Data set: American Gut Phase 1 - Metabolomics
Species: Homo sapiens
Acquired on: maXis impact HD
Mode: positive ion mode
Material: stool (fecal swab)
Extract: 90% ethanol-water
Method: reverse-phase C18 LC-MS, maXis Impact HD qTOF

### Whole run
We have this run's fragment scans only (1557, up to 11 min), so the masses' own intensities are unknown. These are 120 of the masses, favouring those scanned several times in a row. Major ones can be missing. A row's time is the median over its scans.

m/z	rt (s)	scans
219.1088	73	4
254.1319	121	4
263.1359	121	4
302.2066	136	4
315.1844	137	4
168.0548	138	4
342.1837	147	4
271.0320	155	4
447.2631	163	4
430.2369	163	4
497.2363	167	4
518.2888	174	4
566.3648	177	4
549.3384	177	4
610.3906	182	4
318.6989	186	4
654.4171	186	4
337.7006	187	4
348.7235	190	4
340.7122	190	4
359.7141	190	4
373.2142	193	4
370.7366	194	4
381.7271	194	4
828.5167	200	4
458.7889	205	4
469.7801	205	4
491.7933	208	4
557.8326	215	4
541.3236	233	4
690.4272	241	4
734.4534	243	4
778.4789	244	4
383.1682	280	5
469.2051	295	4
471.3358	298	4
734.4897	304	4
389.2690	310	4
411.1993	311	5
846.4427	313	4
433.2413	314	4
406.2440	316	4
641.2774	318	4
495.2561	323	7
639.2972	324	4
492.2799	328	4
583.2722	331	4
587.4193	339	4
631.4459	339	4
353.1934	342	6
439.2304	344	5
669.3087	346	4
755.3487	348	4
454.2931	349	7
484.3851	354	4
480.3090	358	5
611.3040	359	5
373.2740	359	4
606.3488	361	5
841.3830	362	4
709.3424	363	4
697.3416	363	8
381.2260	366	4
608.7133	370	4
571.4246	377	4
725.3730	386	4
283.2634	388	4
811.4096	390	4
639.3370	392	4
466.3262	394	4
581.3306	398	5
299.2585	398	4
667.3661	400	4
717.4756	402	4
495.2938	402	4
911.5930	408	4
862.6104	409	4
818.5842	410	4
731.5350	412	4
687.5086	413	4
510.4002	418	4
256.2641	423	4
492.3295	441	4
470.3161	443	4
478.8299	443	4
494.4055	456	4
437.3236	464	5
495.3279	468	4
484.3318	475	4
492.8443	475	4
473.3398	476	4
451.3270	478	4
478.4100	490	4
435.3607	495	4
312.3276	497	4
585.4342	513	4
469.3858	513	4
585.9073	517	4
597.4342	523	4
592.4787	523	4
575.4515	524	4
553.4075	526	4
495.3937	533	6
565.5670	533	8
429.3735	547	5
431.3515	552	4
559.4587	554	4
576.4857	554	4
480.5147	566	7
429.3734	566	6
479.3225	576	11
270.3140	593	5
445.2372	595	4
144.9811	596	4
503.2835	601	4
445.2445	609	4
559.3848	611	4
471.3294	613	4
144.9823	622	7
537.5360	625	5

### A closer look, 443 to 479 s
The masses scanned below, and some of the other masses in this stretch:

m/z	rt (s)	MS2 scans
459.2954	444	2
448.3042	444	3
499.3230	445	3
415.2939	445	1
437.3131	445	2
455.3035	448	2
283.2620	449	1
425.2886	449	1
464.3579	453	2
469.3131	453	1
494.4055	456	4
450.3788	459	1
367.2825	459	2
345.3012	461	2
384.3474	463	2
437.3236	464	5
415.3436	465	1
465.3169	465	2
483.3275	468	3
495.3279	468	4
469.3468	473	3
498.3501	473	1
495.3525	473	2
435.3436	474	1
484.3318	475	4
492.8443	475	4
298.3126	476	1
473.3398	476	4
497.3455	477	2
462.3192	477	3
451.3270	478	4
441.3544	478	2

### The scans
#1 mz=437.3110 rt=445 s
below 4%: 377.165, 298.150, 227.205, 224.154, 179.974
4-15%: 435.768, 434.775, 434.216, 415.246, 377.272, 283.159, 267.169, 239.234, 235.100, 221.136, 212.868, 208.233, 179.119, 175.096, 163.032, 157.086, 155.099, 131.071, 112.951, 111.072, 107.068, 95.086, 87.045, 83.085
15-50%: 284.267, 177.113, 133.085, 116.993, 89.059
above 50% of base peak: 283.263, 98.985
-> Best ion formula, uncertain: C22H45O8+. A better scan would help confirm this. (p = 0.80)

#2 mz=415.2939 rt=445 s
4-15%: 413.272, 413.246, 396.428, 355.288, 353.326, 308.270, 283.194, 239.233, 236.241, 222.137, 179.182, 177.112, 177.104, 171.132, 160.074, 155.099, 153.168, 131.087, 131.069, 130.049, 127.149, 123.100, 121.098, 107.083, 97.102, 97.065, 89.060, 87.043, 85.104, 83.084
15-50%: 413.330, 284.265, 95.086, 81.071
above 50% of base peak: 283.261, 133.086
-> Small ions: 97.065 C6H9O+, 95.086 C7H11+, 89.060 C4H9O2+, 87.043 C4H7O2+, 83.084 C6H11+.

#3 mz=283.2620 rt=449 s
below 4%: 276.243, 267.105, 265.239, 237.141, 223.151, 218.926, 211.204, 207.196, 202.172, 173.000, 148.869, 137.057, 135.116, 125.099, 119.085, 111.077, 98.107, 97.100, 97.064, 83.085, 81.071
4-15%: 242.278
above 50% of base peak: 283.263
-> The ion is C18H35O2+. A better scan would help confirm this.

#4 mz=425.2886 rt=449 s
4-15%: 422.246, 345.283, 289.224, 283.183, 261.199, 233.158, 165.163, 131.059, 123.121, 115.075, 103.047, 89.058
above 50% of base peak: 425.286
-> Best ion formula, uncertain: C22H42NaO6+. A better scan would help confirm this.

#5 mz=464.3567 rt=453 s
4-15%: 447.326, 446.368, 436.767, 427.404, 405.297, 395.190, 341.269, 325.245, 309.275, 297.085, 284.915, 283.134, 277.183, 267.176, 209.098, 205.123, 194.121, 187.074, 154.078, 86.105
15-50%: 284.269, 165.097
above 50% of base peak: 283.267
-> Best ion formula, uncertain: C24H50NO7+. A better scan would help confirm this.

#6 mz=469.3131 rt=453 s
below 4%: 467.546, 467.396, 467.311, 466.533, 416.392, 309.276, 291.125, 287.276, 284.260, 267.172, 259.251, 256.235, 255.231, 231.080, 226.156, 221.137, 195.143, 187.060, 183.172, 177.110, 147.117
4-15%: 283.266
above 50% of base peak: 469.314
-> Best ion formula, uncertain: C24H46NaO7+. Another ion of the same compound would help confirm this.

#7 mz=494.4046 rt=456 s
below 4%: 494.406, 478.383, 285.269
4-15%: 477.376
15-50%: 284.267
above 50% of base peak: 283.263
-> The ion is C26H56NO7+. Much of the strong signal is not assigned to this ion.

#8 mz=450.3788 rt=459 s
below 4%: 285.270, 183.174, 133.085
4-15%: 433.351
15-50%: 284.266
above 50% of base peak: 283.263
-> Neutral losses: NH3 to 433.351. The ion is C24H52NO6+. Much of the strong signal is not assigned to this ion.

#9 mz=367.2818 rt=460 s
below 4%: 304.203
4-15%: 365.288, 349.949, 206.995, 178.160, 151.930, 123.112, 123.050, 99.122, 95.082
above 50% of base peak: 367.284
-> Best ion formula, uncertain: C20H40NaO4+. A better scan would help confirm this.

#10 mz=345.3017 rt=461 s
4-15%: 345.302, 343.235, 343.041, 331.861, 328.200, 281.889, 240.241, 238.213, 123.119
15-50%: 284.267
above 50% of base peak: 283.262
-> Tentatively 2-(2-hydroxyethoxy)ethyl hexadecanoate, CCCCCCCCCCCCCCCC(=O)OCCOCCO or a related isomer (C20H40O4, [M+H]+). (p = 0.55) Likely class: Fatty Acyls. A better scan would help confirm this.

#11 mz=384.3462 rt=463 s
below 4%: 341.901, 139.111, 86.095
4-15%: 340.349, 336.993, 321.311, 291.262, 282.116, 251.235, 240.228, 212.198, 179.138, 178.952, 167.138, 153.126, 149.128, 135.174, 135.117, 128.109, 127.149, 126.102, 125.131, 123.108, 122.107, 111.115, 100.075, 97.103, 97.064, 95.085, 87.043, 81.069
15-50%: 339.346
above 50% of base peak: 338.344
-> Best ion formula, uncertain: C23H46NO3+.

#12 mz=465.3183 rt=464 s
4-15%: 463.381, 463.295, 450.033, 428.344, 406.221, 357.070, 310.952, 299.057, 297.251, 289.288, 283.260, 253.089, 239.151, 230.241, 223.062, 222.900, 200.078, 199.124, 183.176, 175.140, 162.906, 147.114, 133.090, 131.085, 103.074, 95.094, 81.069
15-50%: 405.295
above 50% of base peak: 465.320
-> Neutral losses: C2H4O2 to 405.295, C6H8O6 to 289.288. Best ion formula, uncertain: C27H45O6+. A better scan would help confirm this.

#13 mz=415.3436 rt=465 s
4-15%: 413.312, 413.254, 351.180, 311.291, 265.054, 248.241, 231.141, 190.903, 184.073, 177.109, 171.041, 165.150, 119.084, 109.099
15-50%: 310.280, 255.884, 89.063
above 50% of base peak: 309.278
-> Tentatively 2-[2-(2-hydroxyethoxy)ethoxy]ethyl (Z)-octadec-9-enoate, CCCCCCCCC=CCCCCCCCC(=O)OCCOCCOCCO or a related isomer (C24H46O5, [M+H]+). A better scan would help confirm this. (p = 0.55)

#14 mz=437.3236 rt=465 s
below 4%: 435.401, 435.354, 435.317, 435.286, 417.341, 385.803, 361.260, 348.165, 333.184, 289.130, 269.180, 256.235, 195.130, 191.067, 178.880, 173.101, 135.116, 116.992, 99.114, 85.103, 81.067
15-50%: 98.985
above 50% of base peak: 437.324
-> Appears at about the same time as scan 13, and the two masses fit one molecule, C24H46O5, as [M+H]+ there and [M+Na]+ here. The ion is then C24H46NaO5+.

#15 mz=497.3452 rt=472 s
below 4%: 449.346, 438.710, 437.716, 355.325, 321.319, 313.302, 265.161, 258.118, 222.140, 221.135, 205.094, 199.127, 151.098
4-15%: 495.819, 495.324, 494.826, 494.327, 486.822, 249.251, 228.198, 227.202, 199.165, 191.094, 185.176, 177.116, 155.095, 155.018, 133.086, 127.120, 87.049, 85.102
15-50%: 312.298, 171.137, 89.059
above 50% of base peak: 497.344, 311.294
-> Best ion formula, uncertain: C28H49O7+. A better scan would help confirm this. (p = 0.70)

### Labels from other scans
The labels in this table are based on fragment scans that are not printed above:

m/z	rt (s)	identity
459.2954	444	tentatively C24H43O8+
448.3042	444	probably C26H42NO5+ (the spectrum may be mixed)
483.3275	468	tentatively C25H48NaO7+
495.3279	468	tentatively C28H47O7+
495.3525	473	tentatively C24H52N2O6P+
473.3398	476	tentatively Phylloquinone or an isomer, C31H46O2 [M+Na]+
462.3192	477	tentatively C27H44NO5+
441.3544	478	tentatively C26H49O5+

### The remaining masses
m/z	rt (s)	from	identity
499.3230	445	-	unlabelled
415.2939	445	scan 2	unlabelled
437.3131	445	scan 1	tentatively C22H45O8+
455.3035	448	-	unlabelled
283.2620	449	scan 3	probably C18H35O2+
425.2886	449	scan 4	tentatively C22H42NaO6+
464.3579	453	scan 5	tentatively C24H50NO7+
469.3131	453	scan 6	tentatively C24H46NaO7+
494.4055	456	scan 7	probably C26H56NO7+ (the spectrum may be mixed)
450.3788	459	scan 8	probably C24H52NO6+ (the spectrum may be mixed)
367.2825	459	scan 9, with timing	probably [M+Na]+ of the molecule that gives 345.3012 (tentatively 2-(2-hydroxyethoxy)ethyl hexadecanoate or an isomer), usually a lab contaminant
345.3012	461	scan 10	tentatively 2-(2-hydroxyethoxy)ethyl hexadecanoate or an isomer, C20H40O4 [M+H]+, usually a lab contaminant
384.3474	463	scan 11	tentatively C23H46NO3+
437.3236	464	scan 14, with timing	probably [M+Na]+ of the molecule that gives 415.3436 (C24H46O5), usually a lab contaminant
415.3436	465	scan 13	tentatively 2-[2-(2-hydroxyethoxy)ethoxy]ethyl (Z)-octadec-9-enoate or an isomer, C24H46O5 [M+H]+, usually a lab contaminant
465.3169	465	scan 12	tentatively C27H45O6+
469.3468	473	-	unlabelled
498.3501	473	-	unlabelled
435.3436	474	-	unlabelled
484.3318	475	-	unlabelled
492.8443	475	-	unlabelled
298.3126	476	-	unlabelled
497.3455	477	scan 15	tentatively C28H49O7+
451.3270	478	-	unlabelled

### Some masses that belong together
- At 461 s, 2 masses probably come from one molecule, tentatively 2-(2-hydroxyethoxy)ethyl hexadecanoate or an isomer (C20H40O4), usually a lab contaminant: 345.3012 [M+H]+ and 367.2825 [M+Na]+.
- At 465 s, 2 masses probably come from one molecule, tentatively 2-[2-(2-hydroxyethoxy)ethoxy]ethyl (Z)-octadec-9-enoate or an isomer (C24H46O5), usually a lab contaminant: 415.3436 [M+H]+ and 437.3236 [M+Na]+.